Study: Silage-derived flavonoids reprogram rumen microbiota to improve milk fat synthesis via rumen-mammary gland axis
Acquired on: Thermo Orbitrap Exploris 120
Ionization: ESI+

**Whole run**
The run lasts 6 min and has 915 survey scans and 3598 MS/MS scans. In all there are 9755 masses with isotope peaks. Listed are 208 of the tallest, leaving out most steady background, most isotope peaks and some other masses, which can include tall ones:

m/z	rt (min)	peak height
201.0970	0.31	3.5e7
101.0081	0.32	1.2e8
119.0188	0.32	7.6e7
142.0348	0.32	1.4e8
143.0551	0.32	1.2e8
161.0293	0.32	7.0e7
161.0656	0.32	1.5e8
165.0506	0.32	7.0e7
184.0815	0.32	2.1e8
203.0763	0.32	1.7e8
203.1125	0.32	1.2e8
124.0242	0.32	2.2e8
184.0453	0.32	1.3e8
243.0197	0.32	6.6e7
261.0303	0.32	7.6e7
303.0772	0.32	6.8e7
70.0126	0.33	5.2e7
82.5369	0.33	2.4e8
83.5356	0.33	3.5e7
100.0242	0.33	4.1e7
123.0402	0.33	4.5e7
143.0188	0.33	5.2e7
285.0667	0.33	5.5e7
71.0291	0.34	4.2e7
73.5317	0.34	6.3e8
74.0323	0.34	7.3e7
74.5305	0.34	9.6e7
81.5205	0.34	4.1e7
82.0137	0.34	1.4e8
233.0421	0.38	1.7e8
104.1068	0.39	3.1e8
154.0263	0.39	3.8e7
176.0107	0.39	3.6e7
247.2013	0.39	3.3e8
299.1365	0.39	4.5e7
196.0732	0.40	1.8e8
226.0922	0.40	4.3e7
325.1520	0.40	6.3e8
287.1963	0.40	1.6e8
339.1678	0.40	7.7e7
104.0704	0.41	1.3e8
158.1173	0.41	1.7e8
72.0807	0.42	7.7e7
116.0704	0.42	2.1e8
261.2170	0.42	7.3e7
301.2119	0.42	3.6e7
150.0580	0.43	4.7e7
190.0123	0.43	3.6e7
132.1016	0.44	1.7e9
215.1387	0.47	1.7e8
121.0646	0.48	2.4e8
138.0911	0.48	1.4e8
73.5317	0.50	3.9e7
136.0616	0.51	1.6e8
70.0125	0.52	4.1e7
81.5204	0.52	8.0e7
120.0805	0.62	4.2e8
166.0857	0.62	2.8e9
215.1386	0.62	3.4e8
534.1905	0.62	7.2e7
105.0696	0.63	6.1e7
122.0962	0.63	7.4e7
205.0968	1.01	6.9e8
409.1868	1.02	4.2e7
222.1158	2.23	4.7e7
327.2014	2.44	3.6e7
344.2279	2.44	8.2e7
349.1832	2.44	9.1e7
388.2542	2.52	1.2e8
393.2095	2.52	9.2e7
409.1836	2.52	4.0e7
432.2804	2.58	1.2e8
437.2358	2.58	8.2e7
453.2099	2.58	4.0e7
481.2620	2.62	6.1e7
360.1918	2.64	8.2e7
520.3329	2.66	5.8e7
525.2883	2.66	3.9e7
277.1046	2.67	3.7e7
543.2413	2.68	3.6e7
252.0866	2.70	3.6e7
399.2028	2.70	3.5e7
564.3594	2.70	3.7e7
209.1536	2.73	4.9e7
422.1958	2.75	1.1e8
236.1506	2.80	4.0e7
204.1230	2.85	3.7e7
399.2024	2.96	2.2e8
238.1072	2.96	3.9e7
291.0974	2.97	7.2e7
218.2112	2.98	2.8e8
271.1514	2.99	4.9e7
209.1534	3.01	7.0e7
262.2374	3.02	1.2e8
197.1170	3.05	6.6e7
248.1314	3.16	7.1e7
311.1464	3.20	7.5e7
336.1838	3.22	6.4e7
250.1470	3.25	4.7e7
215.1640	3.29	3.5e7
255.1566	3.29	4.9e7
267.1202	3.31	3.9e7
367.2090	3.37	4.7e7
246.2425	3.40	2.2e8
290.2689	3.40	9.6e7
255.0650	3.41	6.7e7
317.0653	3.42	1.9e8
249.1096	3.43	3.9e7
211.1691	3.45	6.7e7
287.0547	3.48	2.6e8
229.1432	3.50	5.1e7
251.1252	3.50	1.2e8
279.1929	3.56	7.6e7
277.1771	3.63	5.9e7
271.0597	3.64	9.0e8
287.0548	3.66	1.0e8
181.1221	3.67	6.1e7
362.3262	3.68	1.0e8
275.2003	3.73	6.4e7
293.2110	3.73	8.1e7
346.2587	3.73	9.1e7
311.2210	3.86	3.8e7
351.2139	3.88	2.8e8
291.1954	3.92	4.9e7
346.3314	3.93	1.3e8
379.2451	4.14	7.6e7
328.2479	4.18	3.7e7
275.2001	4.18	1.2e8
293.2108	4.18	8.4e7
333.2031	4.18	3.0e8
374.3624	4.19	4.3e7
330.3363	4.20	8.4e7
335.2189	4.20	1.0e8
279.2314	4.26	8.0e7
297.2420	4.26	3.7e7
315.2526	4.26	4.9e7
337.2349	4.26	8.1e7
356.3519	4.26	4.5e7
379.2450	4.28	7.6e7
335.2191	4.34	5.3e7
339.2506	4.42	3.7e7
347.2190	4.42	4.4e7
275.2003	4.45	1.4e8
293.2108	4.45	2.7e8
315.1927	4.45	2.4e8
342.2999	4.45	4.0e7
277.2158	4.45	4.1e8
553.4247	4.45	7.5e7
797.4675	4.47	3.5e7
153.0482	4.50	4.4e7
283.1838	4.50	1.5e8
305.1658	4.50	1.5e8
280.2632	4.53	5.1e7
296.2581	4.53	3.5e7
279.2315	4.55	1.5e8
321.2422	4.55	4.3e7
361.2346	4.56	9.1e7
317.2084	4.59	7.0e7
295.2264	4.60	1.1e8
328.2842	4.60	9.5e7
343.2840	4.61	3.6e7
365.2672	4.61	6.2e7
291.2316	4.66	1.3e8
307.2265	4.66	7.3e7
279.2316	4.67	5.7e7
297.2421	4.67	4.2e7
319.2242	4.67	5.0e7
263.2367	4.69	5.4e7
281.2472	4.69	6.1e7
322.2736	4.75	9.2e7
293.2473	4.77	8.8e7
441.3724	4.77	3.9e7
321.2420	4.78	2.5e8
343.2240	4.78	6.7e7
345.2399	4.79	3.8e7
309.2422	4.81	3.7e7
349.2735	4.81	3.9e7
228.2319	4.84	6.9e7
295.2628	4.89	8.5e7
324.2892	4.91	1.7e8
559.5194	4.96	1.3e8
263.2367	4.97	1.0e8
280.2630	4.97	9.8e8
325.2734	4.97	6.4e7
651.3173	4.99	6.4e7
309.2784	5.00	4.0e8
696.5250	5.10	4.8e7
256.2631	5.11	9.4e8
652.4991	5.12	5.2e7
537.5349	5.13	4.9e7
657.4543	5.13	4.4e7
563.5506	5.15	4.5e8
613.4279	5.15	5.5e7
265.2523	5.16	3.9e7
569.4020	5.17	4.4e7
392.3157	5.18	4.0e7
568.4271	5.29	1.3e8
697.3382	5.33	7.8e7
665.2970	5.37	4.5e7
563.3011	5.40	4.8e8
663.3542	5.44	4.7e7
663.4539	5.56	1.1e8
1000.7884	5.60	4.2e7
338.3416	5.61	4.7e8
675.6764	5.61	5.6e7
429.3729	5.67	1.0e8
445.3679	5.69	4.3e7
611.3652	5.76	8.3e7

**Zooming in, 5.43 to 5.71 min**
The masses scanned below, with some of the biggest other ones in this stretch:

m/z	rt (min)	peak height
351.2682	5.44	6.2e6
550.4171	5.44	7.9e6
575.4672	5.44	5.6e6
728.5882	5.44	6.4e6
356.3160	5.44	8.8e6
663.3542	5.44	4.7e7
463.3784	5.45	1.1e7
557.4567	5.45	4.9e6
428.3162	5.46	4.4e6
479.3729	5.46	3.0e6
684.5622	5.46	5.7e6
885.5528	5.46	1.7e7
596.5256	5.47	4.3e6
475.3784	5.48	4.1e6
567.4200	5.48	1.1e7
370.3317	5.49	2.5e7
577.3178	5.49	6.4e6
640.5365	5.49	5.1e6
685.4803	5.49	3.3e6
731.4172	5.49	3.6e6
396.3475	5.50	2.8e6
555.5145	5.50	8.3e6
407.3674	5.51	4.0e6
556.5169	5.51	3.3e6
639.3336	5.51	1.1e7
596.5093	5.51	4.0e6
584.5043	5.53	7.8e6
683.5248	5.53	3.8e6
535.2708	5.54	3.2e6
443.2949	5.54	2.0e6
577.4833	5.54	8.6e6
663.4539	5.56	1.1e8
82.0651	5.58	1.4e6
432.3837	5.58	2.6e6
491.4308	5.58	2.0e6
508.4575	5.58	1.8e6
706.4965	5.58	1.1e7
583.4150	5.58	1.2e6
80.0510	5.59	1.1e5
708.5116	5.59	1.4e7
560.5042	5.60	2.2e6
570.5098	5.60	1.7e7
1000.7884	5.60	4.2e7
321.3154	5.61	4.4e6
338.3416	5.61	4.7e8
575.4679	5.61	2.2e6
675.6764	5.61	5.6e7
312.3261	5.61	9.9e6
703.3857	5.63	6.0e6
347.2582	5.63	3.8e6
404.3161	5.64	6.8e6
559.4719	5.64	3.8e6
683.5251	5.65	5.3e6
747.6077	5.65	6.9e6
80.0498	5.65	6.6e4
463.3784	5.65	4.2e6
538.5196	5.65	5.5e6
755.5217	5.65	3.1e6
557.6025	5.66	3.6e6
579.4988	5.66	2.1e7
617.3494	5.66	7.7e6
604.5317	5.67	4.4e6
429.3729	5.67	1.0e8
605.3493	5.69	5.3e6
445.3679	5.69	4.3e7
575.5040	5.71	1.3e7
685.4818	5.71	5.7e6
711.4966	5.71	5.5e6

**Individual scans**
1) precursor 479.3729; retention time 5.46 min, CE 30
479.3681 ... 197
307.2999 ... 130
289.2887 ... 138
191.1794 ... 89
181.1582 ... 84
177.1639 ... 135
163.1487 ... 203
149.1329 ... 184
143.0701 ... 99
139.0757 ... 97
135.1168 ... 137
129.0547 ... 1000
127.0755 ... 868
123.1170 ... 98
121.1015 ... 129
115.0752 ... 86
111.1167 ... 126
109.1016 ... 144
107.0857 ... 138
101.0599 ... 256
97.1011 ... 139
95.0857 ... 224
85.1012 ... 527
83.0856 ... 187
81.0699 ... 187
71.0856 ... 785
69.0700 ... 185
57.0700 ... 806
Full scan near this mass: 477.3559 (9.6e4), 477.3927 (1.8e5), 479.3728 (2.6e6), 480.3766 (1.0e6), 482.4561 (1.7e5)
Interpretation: Tentative composition C29H51O5+. Another ion of the same compound would help confirm this.
Peaks:
- 57.0700: C4H9+
- 69.0700: C5H9+
- 71.0856: C5H11+
- 81.0699: C6H9+
- 83.0856: C6H11+
- 85.1012: C6H13+
- 95.0857: C7H11+
- 97.1011: C7H13+
- 101.0599: C5H9O2+
- 107.0857: C8H11+
- 109.1016: C8H13+
- 111.1167: C8H15+
- 115.0752: C6H11O2+
- 121.1015: C9H13+
- 123.1170: C9H15+
- 127.0755: C7H11O2+
- 129.0547: C6H9O3+
- 135.1168: C10H15+
- 139.0757: C8H11O2+
- 143.0701: C7H11O3+
- 149.1329: C11H17+
- 163.1487: C12H19+
- 177.1639: C13H21+
- 181.1582: C12H21O+
- 191.1794: C14H23+
- 289.2887: C21H37+ loss of C8H14O5
- 307.2999: C21H39O+ loss of C8H12O4
- 479.3681: precursor

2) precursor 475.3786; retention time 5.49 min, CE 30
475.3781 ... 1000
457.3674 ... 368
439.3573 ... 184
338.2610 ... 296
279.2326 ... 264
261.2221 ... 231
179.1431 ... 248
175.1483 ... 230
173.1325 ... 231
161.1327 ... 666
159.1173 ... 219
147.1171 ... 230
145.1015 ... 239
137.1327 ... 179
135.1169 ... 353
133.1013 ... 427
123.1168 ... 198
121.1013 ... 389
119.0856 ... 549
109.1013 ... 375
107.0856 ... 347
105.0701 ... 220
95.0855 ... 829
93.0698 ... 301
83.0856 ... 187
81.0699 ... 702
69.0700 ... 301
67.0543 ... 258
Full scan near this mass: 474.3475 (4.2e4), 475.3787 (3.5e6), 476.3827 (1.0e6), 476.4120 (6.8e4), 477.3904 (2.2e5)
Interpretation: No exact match. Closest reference: Panaxatriol, CC1(C)CCCC(C)(C2CCC3(C)C2C(O)CC2C4(C)CCC(O)C(C)(C)C4C(O)CC23C)O1 ([M+H-H2O]+ 459.3833), shifted by +15.9949 (+O). That gives C30H51O4+. Suggests an extra oxygen (hydroxylated or oxidized form). The formula is firmer than the structure.
Peaks:
- 67.0543: C5H7+
- 69.0700: C5H9+
- 81.0699: C6H9+
- 83.0856: C6H11+
- 93.0698: C7H9+
- 95.0855: C7H11+
- 105.0701: C8H9+
- 107.0856: C8H11+
- 109.1013: C8H13+
- 119.0856: C9H11+
- 121.1013: C9H13+
- 123.1168: C9H15+
- 133.1013: C10H13+
- 135.1169: C10H15+
- 145.1015: C11H13+
- 147.1171: C11H15+
- 159.1173: C12H15+
- 161.1327: C12H17+
- 173.1325: C13H17+
- 175.1483: C13H19+
- 179.1431: C12H19O+
- 439.3573: C30H47O2+ loss of 2 H2O
- 457.3674: C30H49O3+ loss of H2O
- 475.3781: precursor

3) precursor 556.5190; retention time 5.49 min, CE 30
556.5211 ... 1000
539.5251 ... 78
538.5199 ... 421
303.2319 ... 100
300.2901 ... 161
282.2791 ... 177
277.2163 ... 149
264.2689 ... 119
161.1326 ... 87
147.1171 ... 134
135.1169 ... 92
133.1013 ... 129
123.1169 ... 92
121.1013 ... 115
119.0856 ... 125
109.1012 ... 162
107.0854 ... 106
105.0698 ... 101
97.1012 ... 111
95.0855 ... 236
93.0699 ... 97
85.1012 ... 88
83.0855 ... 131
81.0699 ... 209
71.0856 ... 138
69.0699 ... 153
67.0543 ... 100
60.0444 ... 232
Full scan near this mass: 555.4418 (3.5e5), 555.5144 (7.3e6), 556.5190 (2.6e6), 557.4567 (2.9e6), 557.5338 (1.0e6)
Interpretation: Low-mass fragments fit 161.1326 C12H17+, 147.1171 C11H15+, 135.1169 C10H15+, 133.1013 C10H13+, 123.1169 C9H15+, 121.1013 C9H13+, 119.0856 C9H11+, 109.1012 C8H13+, 107.0854 C8H11+, 105.0698 C8H9+, 97.1012 C7H13+, 95.0855 C7H11+, 93.0699 C7H9+, 85.1012 C6H13+, 83.0855 C6H11+, 81.0699 C6H9+, 71.0856 C5H11+, 69.0699 C5H9+, 67.0543 C5H7+, 60.0444 C2H6NO+.

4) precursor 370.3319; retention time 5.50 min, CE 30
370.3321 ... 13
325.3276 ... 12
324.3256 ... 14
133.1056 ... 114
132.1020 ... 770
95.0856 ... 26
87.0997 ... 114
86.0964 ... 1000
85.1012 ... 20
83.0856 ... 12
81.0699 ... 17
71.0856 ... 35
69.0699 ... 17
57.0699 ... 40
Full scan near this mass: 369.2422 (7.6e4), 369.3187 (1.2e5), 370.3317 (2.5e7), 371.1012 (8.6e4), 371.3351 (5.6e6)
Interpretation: Likely formula C22H43NO3 ([M+H]+, ion C22H44NO3+). Class: Carboxylic acids and derivatives.
Peaks:
- 57.0699: C4H9+
- 86.0964: C5H12N+
- 132.1020: C6H14NO2+
- 370.3321: precursor

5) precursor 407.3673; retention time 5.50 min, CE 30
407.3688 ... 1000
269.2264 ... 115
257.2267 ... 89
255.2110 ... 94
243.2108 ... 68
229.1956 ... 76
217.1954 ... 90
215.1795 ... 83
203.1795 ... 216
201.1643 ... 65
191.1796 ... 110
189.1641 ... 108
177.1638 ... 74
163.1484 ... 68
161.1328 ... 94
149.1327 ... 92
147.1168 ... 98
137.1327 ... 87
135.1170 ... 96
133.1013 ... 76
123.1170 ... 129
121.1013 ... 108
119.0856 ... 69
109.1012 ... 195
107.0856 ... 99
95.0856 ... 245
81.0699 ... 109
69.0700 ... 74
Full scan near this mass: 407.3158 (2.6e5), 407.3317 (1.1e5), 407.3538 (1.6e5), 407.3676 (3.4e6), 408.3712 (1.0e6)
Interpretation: Composition C30H47+; not identified further.
Peaks:
- 69.0700: C5H9+
- 81.0699: C6H9+
- 95.0856: C7H11+
- 107.0856: C8H11+
- 109.1012: C8H13+
- 119.0856: C9H11+
- 121.1013: C9H13+
- 123.1170: C9H15+
- 133.1013: C10H13+
- 135.1170: C10H15+
- 137.1327: C10H17+
- 147.1168: C11H15+
- 149.1327: C11H17+
- 161.1328: C12H17+
- 163.1484: C12H19+
- 177.1638: C13H21+
- 189.1641: C14H21+
- 191.1796: C14H23+
- 201.1643: C15H21+
- 203.1795: C15H23+
- 215.1795: C16H23+ loss of C14H24
- 217.1954: C16H25+ loss of C14H22
- 229.1956: C17H25+ loss of C13H22
- 243.2108: C18H27+ loss of C12H20
- 255.2110: C19H27+ loss of C11H20
- 257.2267: C19H29+ loss of C11H18
- 269.2264: C20H29+ loss of C10H18
- 407.3688: precursor

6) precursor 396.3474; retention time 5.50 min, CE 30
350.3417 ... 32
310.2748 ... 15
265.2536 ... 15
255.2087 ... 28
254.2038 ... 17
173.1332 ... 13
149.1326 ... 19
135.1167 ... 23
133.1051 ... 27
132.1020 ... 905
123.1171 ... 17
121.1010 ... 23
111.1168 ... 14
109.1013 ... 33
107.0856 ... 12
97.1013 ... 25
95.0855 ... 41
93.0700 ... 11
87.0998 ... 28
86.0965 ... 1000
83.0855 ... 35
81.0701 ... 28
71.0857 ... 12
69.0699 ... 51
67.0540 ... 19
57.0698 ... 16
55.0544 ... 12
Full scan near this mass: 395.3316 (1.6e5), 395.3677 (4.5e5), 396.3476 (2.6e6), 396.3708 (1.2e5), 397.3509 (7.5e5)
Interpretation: FA 18:1 amide of leucine, C24H45NO3, [M+H]+ (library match).
Peaks:
- 81.0701: C6H9+
- 83.0855: C6H11+
- 86.0965: C5H12N+
- 93.0700: C7H9+
- 95.0855: C7H11+
- 97.1013: C7H13+
- 107.0856: C8H11+
- 109.1013: C8H13+
- 111.1168: C8H15+
- 121.1010: C9H13+
- 123.1171: C9H15+
- 132.1020: C6H14NO2+
- 135.1167: C10H15+
- 149.1326: C11H17+
- 265.2536: C18H33O+ loss of C6H13NO2
- 350.3417: C23H44NO+ loss of CH2O2

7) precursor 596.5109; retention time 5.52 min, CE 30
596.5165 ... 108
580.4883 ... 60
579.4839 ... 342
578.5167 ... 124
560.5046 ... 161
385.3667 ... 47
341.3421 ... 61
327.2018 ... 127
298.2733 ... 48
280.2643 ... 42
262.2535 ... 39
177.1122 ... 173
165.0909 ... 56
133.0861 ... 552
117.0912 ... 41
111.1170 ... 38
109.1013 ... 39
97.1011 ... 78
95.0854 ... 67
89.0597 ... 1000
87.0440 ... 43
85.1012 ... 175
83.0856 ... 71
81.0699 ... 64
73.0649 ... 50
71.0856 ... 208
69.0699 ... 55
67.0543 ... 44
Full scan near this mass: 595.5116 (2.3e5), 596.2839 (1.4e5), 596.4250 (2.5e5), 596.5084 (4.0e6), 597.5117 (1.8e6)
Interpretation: Likely formula C32H66O8 ([M+NH4]+, ion C32H70NO8+). Class: Organooxygen compounds.
Peaks:
- 67.0543: C5H7+
- 69.0699: C5H9+
- 71.0856: C5H11+
- 73.0649: C4H9O+
- 81.0699: C6H9+
- 83.0856: C6H11+
- 85.1012: C6H13+
- 87.0440: C4H7O2+
- 95.0854: C7H11+
- 97.1011: C7H13+
- 117.0912: C6H13O2+
- 165.0909: C10H13O2+
- 280.2643: C18H34NO+
- 298.2733: C18H36NO2+
- 327.2018: C14H31O8+
- 579.4839: C32H67O8+ loss of NH3
- 596.5165: precursor
Structure candidates for C32H66O8 [M+NH4]+, most likely first:
- CCCCCCCCCCCCCCCCCCOCCOCCOCCOCCOCCOCCOCCO: 0.51
- something else: 0.49

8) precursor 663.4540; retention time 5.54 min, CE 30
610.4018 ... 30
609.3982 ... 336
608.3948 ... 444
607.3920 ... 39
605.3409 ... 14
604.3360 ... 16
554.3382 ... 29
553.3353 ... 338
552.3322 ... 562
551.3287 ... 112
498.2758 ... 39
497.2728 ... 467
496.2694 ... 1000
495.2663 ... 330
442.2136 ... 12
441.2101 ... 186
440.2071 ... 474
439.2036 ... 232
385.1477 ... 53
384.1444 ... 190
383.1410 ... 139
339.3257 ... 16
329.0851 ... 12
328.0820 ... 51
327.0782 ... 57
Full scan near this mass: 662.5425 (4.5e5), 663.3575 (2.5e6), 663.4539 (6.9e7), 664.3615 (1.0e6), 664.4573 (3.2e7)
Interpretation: Likely formula C42H63O4P ([M+H]+, ion C42H64O4P+).

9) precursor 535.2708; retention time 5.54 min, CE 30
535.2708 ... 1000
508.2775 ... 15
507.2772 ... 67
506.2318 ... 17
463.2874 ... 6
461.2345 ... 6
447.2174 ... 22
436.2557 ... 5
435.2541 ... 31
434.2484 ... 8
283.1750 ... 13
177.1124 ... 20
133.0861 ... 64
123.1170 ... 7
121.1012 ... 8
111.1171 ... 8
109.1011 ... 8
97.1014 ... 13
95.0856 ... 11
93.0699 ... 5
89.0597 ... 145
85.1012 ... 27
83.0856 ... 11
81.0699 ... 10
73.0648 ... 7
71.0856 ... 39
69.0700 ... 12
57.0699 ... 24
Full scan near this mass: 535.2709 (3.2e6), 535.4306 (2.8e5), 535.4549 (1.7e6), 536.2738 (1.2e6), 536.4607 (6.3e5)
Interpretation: Mass differences fit CO to 507.2772. Low-mass fragments fit 133.0861 C6H13O3+, 121.1012 C9H13+, 111.1171 C8H15+, 109.1011 C8H13+, 97.1014 C7H13+, 95.0856 C7H11+, 89.0597 C4H9O2+, 85.1012 C6H13+, 83.0856 C6H11+, 81.0699 C6H9+, 71.0856 C5H11+, 69.0700 C5H9+, 57.0699 C4H9+.

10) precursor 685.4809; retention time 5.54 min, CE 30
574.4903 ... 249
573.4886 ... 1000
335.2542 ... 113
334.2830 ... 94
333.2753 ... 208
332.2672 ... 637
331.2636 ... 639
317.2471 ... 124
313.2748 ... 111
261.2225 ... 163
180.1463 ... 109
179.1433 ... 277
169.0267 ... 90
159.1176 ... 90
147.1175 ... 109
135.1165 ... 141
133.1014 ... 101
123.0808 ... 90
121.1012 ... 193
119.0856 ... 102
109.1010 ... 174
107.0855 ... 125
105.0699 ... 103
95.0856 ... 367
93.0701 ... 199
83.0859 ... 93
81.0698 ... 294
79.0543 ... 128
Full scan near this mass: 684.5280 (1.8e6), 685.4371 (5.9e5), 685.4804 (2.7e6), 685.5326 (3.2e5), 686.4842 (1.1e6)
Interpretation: Likely formula C38H69O8P ([M+H]+, ion C38H70O8P+). Class: Glycerophospholipids.
Peaks:
- 79.0543: C6H7+
- 81.0698: C6H9+
- 83.0859: C6H11+
- 93.0701: C7H9+
- 95.0856: C7H11+
- 105.0699: C8H9+
- 107.0855: C8H11+
- 109.1010: C8H13+
- 119.0856: C9H11+
- 121.1012: C9H13+
- 123.0808: C8H11O+
- 133.1014: C10H13+
- 135.1165: C10H15+
- 147.1175: C11H15+
- 159.1176: C12H15+
- 169.0267: C4H10O5P+
- 179.1433: C12H19O+
- 261.2225: C18H29O+
- 313.2748: C19H37O3+
- 317.2471: C21H33O2+
- 331.2636: C22H35O2+
- 573.4886: C37H65O4+ loss of CH5O4P

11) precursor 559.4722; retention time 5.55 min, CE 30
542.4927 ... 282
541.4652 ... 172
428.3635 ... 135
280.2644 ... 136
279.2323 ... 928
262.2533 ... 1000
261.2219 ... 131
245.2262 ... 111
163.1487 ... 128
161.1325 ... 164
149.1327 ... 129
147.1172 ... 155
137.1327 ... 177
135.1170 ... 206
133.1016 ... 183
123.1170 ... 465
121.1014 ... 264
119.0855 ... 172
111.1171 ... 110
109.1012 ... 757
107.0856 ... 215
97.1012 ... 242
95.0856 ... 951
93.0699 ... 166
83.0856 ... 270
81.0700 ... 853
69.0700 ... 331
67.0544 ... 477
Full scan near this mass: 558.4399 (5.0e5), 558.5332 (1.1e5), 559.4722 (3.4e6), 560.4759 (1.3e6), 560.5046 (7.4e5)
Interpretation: Tentative composition C36H63O4+.
Peaks:
- 67.0544: C5H7+
- 69.0700: C5H9+
- 81.0700: C6H9+
- 83.0856: C6H11+
- 93.0699: C7H9+
- 95.0856: C7H11+
- 97.1012: C7H13+
- 107.0856: C8H11+
- 109.1012: C8H13+
- 111.1171: C8H15+
- 119.0855: C9H11+
- 121.1014: C9H13+
- 123.1170: C9H15+
- 133.1016: C10H13+
- 135.1170: C10H15+
- 137.1327: C10H17+
- 147.1172: C11H15+
- 149.1327: C11H17+
- 161.1325: C12H17+
- 163.1487: C12H19+
- 245.2262: C18H29+
- 261.2219: C18H29O+
- 279.2323: C18H31O2+
- 428.3635: C29H48O2+•

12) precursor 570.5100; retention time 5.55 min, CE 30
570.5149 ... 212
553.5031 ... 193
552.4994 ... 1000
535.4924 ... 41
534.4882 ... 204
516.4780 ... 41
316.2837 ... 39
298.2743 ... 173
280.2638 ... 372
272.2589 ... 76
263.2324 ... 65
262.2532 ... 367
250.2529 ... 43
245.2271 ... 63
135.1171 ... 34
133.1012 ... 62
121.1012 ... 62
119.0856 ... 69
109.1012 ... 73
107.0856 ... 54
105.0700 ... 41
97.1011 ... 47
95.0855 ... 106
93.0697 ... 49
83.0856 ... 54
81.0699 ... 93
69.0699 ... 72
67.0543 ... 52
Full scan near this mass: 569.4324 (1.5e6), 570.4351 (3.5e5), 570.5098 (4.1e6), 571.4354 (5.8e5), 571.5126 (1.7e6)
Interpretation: Likely formula C34H67NO5 ([M+H]+, ion C34H68NO5+).
Peaks:
- 67.0543: C5H7+
- 69.0699: C5H9+
- 81.0699: C6H9+
- 83.0856: C6H11+
- 93.0697: C7H9+
- 95.0855: C7H11+
- 97.1011: C7H13+
- 105.0700: C8H9+
- 107.0856: C8H11+
- 109.1012: C8H13+
- 119.0856: C9H11+
- 121.1012: C9H13+
- 133.1012: C10H13+
- 245.2271: C18H29+
- 250.2529: C17H32N+
- 262.2532: C18H32N+
- 272.2589: C16H34NO2+
- 280.2638: C18H34NO+
- 298.2743: C18H36NO2+
- 516.4780: C34H62NO2+ loss of 3 H2O
- 534.4882: C34H64NO3+ loss of 2 H2O
- 552.4994: C34H66NO4+ loss of H2O
- 570.5149: precursor

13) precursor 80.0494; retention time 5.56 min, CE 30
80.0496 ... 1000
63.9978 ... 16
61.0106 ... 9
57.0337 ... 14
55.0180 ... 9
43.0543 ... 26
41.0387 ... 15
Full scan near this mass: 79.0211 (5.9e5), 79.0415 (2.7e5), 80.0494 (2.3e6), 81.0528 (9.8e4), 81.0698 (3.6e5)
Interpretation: Tentative composition C5H6N+.

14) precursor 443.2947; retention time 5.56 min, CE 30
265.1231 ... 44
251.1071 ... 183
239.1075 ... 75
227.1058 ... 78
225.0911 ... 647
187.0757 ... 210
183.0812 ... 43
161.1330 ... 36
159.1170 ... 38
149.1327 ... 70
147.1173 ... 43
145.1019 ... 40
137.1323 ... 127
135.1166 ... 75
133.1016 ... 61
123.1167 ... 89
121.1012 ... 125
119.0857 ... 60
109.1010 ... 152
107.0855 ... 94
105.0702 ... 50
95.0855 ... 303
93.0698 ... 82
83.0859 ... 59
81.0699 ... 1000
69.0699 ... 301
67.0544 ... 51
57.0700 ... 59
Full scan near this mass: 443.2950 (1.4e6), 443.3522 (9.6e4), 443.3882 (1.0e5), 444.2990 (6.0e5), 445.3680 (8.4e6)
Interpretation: Composition C31H39O2+; not identified further. Class: Prenol lipids.
Peaks:
- 57.0700: C4H9+
- 67.0544: C5H7+
- 69.0699: C5H9+
- 81.0699: C6H9+
- 83.0859: C6H11+
- 93.0698: C7H9+
- 95.0855: C7H11+
- 105.0702: C8H9+
- 107.0855: C8H11+
- 109.1010: C8H13+
- 119.0857: C9H11+
- 121.1012: C9H13+
- 123.1167: C9H15+
- 133.1016: C10H13+
- 135.1166: C10H15+
- 137.1323: C10H17+
- 147.1173: C11H15+
- 149.1327: C11H17+
- 183.0812: C13H11O+
- 187.0757: C12H11O2+
- 225.0911: C15H13O2+
- 227.1058: C15H15O2+
- 239.1075: C16H15O2+
- 251.1071: C17H15O2+ loss of C14H24
- 265.1231: C18H17O2+ loss of C13H22

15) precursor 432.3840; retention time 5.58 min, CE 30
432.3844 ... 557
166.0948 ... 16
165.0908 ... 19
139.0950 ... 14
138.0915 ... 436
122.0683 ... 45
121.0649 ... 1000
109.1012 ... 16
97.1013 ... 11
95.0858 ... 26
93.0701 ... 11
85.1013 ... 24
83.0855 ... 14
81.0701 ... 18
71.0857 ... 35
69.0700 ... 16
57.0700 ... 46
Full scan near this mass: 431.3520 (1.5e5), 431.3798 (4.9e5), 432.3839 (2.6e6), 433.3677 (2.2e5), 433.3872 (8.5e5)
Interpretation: C28H49NO2, [M+H]+, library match (level 2). SMILES CCCCCCCCCCCCCCCCCCCC(=O)NCCc1ccc(O)cc1 Chain isomers are possible.
Peaks:
- 57.0700: C4H9+
- 71.0857: C5H11+
- 81.0701: C6H9+
- 85.1013: C6H13+
- 93.0701: C7H9+
- 95.0858: C7H11+
- 121.0649: C8H9O+
- 138.0915: C8H12NO+
- 432.3844: precursor

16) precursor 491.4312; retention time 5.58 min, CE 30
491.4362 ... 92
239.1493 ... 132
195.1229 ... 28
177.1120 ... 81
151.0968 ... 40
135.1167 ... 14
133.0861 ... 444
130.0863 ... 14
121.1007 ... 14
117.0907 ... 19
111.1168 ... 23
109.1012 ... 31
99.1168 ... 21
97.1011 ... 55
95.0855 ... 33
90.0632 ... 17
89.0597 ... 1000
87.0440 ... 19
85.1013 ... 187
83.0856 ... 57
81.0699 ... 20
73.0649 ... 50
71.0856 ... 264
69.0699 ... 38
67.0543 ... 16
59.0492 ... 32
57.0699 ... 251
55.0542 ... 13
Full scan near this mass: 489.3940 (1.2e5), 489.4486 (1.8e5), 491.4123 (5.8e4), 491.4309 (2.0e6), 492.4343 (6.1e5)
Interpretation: Likely formula C28H58O6 ([M+H]+, ion C28H59O6+). Class: Organooxygen compounds.
Peaks:
- 57.0699: C4H9+
- 71.0856: C5H11+
- 73.0649: C4H9O+
- 83.0856: C6H11+
- 85.1013: C6H13+
- 97.1011: C7H13+
- 239.1493: C10H23O6+
- 491.4362: precursor

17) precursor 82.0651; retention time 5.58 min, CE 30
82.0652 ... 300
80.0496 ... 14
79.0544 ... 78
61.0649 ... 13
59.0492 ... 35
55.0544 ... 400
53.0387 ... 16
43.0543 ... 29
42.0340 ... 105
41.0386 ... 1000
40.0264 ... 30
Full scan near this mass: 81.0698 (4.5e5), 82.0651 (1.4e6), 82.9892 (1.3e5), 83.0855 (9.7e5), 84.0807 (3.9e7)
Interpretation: Composition C5H8N+; not identified further.
Peaks:
- 41.0386: C3H5+ loss of C2H3N
- 42.0340: C2H4N+ loss of C3H4
- 55.0544: C4H7+ loss of HCN
- 82.0652: precursor

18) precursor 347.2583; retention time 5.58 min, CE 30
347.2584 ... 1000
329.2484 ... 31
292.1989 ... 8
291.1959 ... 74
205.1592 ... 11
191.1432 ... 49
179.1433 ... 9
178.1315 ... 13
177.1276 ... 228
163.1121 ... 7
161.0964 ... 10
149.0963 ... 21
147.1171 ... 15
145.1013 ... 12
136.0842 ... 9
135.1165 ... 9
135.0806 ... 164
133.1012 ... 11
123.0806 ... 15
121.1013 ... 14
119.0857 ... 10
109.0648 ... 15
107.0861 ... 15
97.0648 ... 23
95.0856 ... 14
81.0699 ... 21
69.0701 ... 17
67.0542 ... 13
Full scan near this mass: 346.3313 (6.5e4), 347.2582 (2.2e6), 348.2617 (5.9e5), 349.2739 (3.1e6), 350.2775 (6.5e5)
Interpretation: Likely formula C22H34O3 ([M+H]+, ion C22H35O3+).
Peaks:
- 67.0542: C5H7+
- 69.0701: C5H9+
- 81.0699: C6H9+
- 95.0856: C7H11+
- 97.0648: C6H9O+
- 107.0861: C8H11+
- 109.0648: C7H9O+
- 119.0857: C9H11+
- 121.1013: C9H13+
- 123.0806: C8H11O+
- 133.1012: C10H13+
- 135.0806: C9H11O+
- 135.1165: C10H15+
- 145.1013: C11H13+
- 147.1171: C11H15+
- 149.0963: C10H13O+ loss of C12H22O2
- 161.0964: C11H13O+ loss of C11H22O2
- 177.1276: C12H17O+ loss of C10H18O2
- 179.1433: C12H19O+ loss of C10H16O2
- 191.1432: C13H19O+ loss of C9H16O2
- 205.1592: C14H21O+ loss of C8H14O2
- 291.1959: C18H27O3+ loss of C4H8
- 329.2484: C22H33O2+ loss of H2O
- 347.2584: precursor
Structure candidates for C22H34O3 [M+H]+, most likely first:
- CCCC=Cc1oc(C=CCCCCCCCCC(=O)O)c(C)c1C (in silico): 0.17
- something else: 0.83

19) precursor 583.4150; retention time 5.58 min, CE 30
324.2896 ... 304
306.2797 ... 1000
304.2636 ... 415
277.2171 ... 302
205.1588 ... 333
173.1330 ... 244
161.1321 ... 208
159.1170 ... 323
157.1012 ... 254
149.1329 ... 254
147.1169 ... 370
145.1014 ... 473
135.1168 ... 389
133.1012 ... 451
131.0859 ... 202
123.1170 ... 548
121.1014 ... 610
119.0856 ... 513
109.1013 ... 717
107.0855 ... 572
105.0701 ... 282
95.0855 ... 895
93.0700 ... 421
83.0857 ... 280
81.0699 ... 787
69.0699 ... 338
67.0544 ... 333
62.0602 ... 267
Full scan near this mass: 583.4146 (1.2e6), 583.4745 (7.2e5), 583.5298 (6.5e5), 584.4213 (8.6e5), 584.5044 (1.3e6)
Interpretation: Low-mass fragments fit 173.1330 C13H17+, 161.1321 C12H17+, 159.1170 C12H15+, 157.1012 C12H13+, 149.1329 C11H17+, 147.1169 C11H15+, 145.1014 C11H13+, 135.1168 C10H15+, 133.1012 C10H13+, 131.0859 C10H11+, 123.1170 C9H15+, 121.1014 C9H13+, 119.0856 C9H11+, 109.1013 C8H13+, 107.0855 C8H11+, 105.0701 C8H9+, 95.0855 C7H11+, 93.0700 C7H9+, 83.0857 C6H11+, 81.0699 C6H9+, 69.0699 C5H9+, 67.0544 C5H7+, 62.0602 C2H8NO+. The spectrum may be mixed.

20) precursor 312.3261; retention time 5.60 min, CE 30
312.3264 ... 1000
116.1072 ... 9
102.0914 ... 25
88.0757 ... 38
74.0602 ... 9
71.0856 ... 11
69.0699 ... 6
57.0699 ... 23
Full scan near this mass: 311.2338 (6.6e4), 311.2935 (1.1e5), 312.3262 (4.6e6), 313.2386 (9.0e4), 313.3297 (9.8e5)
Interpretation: Composition C20H42NO+; not identified further. Class: Fatty Acyls. May be an in-source fragment.
Peaks:
- 57.0699: C4H9+
- 69.0699: C5H9+
- 71.0856: C5H11+
- 74.0602: C3H8NO+
- 88.0757: C4H10NO+
- 102.0914: C5H12NO+
- 116.1072: C6H14NO+ loss of C14H28
- 312.3264: precursor

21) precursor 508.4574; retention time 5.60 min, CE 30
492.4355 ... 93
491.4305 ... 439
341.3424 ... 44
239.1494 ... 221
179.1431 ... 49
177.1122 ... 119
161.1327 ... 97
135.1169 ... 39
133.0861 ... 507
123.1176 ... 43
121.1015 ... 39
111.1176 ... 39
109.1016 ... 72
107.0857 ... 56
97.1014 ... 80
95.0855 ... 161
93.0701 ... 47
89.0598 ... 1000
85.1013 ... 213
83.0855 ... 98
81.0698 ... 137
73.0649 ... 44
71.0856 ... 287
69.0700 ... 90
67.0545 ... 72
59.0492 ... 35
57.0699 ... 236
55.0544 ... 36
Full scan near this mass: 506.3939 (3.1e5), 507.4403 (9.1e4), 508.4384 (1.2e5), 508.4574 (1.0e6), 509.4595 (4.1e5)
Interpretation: Elutes with scan 16, and the two masses fit one molecule, C28H58O6, as [M+H]+ there and [M+NH4]+ here. Tentatively 2-[2-[2-[2-(2-octadecoxyethoxy)ethoxy]ethoxy]ethoxy]ethanol, CCCCCCCCCCCCCCCCCCOCCOCCOCCOCCOCCO or a related isomer (C28H58O6, [M+NH4]+). Class: Organooxygen compounds.
Peaks:
- 57.0699: C4H9+
- 67.0545: C5H7+
- 69.0700: C5H9+
- 71.0856: C5H11+
- 73.0649: C4H9O+
- 81.0698: C6H9+
- 83.0855: C6H11+
- 85.1013: C6H13+
- 93.0701: C7H9+
- 95.0855: C7H11+
- 97.1014: C7H13+
- 107.0857: C8H11+
- 109.1016: C8H13+
- 123.1176: C9H15+
- 161.1327: C12H17+
- 179.1431: C12H19O+
- 239.1494: C10H23O6+
- 491.4305: C28H59O6+ loss of NH3

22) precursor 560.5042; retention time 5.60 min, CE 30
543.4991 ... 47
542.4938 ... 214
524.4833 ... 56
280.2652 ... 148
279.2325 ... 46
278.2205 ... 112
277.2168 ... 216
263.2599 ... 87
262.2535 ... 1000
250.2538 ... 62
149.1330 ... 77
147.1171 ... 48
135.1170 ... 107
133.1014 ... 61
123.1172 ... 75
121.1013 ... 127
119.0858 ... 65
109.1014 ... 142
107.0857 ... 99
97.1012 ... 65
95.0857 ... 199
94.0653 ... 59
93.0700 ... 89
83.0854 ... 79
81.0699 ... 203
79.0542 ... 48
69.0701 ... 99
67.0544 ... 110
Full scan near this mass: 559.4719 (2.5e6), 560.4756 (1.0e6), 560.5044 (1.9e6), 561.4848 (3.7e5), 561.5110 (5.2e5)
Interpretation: Tentative composition C36H66NO3+.
Peaks:
- 67.0544: C5H7+
- 69.0701: C5H9+
- 79.0542: C6H7+
- 81.0699: C6H9+
- 83.0854: C6H11+
- 93.0700: C7H9+
- 94.0653: C6H8N+
- 95.0857: C7H11+
- 97.1012: C7H13+
- 107.0857: C8H11+
- 109.1014: C8H13+
- 119.0858: C9H11+
- 121.1013: C9H13+
- 123.1172: C9H15+
- 133.1014: C10H13+
- 135.1170: C10H15+
- 147.1171: C11H15+
- 149.1330: C11H17+
- 250.2538: C17H32N+
- 262.2535: C18H32N+
- 277.2168: C18H29O2+
- 279.2325: C18H31O2+
- 524.4833: C36H62NO+ loss of 2 H2O
- 542.4938: C36H64NO2+ loss of H2O

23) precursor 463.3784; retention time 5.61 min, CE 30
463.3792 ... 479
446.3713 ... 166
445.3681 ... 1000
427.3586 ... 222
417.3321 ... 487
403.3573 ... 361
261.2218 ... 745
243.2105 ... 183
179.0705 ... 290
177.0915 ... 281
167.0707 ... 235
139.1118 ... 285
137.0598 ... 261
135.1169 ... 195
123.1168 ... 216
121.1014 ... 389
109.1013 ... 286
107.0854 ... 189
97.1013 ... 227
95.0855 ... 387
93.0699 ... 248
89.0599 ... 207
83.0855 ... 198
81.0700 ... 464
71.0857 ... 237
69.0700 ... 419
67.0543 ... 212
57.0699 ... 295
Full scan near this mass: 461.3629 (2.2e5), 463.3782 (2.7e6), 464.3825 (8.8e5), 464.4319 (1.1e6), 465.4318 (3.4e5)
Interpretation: Tentative composition C29H51O4+.
Peaks:
- 57.0699: C4H9+
- 67.0543: C5H7+
- 69.0700: C5H9+
- 71.0857: C5H11+
- 81.0700: C6H9+
- 83.0855: C6H11+
- 93.0699: C7H9+
- 95.0855: C7H11+
- 97.1013: C7H13+
- 107.0854: C8H11+
- 109.1013: C8H13+
- 121.1014: C9H13+
- 123.1168: C9H15+
- 135.1169: C10H15+
- 137.0598: C8H9O2+
- 139.1118: C9H15O+
- 167.0707: C9H11O3+
- 177.0915: C11H13O2+
- 179.0705: C10H11O3+
- 243.2105: C18H27+
- 261.2218: C18H29O+
- 403.3573: C27H47O2+ loss of C2H4O2
- 427.3586: C29H47O2+ loss of 2 H2O
- 445.3681: C29H49O3+ loss of H2O
- 463.3792: precursor

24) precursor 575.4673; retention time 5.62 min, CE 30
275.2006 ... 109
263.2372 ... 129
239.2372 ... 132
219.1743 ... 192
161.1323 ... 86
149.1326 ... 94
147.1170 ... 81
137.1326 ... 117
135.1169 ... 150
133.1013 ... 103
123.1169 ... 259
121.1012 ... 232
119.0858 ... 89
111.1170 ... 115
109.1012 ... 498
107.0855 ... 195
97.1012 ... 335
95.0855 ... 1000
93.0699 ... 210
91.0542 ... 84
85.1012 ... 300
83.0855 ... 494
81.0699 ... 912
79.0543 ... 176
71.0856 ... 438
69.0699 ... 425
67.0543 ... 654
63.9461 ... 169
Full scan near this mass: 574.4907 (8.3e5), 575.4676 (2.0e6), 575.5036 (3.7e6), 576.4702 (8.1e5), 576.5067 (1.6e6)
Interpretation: Tentative composition C36H63O5+. The spectrum may be mixed.
Peaks:
- 67.0543: C5H7+
- 69.0699: C5H9+
- 71.0856: C5H11+
- 79.0543: C6H7+
- 81.0699: C6H9+
- 83.0855: C6H11+
- 85.1012: C6H13+
- 91.0542: C7H7+
- 93.0699: C7H9+
- 95.0855: C7H11+
- 97.1012: C7H13+
- 107.0855: C8H11+
- 109.1012: C8H13+
- 111.1170: C8H15+
- 119.0858: C9H11+
- 121.1012: C9H13+
- 123.1169: C9H15+
- 133.1013: C10H13+
- 135.1169: C10H15+
- 137.1326: C10H17+
- 147.1170: C11H15+
- 149.1326: C11H17+
- 161.1323: C12H17+
- 219.1743: C15H23O+
- 239.2372: C16H31O+
- 263.2372: C18H31O+
- 275.2006: C18H27O2+

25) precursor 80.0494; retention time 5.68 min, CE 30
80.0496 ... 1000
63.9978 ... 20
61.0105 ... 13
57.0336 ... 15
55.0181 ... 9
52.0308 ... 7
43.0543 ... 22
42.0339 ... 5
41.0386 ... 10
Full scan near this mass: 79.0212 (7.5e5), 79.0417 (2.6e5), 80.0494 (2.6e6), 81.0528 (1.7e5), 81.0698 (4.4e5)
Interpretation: Tentative composition C5H6N+.

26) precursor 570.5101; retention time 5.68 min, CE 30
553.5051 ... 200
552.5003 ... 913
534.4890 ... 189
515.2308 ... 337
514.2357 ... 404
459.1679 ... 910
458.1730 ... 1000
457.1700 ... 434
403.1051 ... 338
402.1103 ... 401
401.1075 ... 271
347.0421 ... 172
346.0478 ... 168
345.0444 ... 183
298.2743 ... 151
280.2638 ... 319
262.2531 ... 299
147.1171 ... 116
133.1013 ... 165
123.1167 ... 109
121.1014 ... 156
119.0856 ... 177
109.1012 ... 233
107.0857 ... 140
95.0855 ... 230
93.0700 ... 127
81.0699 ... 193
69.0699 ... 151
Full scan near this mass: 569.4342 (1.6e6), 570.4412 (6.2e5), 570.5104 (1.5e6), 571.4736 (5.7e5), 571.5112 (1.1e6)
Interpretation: Composition C34H68NO5+; not identified further. This scan alone may not settle the call. The spectrum may be mixed.

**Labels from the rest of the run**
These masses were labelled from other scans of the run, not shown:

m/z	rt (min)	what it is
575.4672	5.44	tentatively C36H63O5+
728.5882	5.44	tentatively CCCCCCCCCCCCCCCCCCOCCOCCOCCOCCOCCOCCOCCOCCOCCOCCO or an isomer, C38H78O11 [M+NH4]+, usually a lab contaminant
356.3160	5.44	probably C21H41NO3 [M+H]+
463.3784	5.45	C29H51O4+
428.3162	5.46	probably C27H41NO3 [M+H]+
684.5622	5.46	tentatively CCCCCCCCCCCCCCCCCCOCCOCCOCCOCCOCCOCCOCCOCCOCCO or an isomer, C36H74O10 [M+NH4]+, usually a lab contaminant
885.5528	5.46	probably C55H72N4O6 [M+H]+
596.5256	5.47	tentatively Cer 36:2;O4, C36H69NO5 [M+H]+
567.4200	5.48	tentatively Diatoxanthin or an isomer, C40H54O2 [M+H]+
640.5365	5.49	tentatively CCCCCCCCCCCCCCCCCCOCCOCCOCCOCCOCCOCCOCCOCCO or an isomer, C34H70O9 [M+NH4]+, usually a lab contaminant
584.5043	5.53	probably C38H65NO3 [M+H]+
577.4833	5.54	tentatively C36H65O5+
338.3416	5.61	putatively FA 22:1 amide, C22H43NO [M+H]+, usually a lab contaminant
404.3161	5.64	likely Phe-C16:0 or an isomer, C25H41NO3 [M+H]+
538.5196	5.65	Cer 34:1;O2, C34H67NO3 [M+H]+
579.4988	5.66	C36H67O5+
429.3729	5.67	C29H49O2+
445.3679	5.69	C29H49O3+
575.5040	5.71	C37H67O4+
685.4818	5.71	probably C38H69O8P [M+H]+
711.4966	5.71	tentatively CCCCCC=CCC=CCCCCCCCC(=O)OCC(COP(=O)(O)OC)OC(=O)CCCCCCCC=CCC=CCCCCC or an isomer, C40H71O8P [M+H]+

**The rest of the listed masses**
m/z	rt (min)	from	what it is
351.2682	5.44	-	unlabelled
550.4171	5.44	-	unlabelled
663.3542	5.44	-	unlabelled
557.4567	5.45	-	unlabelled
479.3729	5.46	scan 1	tentatively C29H51O5+
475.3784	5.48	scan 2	C30H51O4+
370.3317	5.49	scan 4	probably C22H43NO3 [M+H]+
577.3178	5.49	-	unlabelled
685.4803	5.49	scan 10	probably C38H69O8P [M+H]+
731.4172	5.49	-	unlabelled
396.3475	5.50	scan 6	putatively FA 18:1 amide of leucine, C24H45NO3 [M+H]+
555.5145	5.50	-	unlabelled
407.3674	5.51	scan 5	C30H47+
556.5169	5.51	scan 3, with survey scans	probably an isotope peak of 555.5145
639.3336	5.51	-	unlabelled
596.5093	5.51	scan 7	probably C32H66O8 [M+NH4]+
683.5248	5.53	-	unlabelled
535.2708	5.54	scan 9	unlabelled
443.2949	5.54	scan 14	C31H39O2+
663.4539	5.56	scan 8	probably C42H63O4P [M+H]+
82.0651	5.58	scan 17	C5H8N+
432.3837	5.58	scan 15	putatively CCCCCCCCCCCCCCCCCCCC(=O)NCCc1ccc(O)cc1 or an isomer, C28H49NO2 [M+H]+
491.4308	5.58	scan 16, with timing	probably [M+H]+ of the molecule that gives 508.4575 (C28H58O6), usually a lab contaminant
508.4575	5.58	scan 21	tentatively 2-[2-[2-[2-(2-octadecoxyethoxy)ethoxy]ethoxy]ethoxy]ethanol or an isomer, C28H58O6 [M+NH4]+, usually a lab contaminant
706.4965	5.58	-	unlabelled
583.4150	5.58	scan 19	unlabelled
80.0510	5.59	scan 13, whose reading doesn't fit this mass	unlabelled
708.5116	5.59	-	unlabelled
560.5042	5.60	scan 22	tentatively C36H66NO3+
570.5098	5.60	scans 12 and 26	probably C34H67NO5 [M+H]+
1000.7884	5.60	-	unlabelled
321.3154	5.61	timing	probably [M+H-NH3]+ of the molecule that gives 338.3416 (putatively FA 22:1 amide), usually a lab contaminant
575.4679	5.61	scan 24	tentatively C36H63O5+ (the spectrum may be mixed)
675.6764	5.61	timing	probably [2M+H]+ of the molecule that gives 338.3416 (putatively FA 22:1 amide), usually a lab contaminant
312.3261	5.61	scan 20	C20H42NO+
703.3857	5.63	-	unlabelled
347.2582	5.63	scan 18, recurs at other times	probably C22H34O3 [M+H]+ (perhaps background, or a peak's tail)
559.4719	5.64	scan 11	tentatively C36H63O4+
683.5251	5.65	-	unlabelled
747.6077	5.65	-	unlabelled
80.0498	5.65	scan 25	tentatively C5H6N+
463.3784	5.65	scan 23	tentatively C29H51O4+
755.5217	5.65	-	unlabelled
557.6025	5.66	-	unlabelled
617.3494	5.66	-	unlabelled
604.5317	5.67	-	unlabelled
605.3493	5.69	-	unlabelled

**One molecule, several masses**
- At 5.58 min, 2 masses probably come from one molecule, tentatively 2-[2-[2-[2-(2-octadecoxyethoxy)ethoxy]ethoxy]ethoxy]ethanol or an isomer (C28H58O6), usually a lab contaminant: 508.4575 [M+NH4]+ and 491.4308 [M+H]+.
- At 5.61 min, 3 masses probably come from one molecule, putatively FA 22:1 amide (C22H43NO), usually a lab contaminant: 338.3416 [M+H]+, 675.6764 [2M+H]+ and 321.3154 [M+H-NH3]+.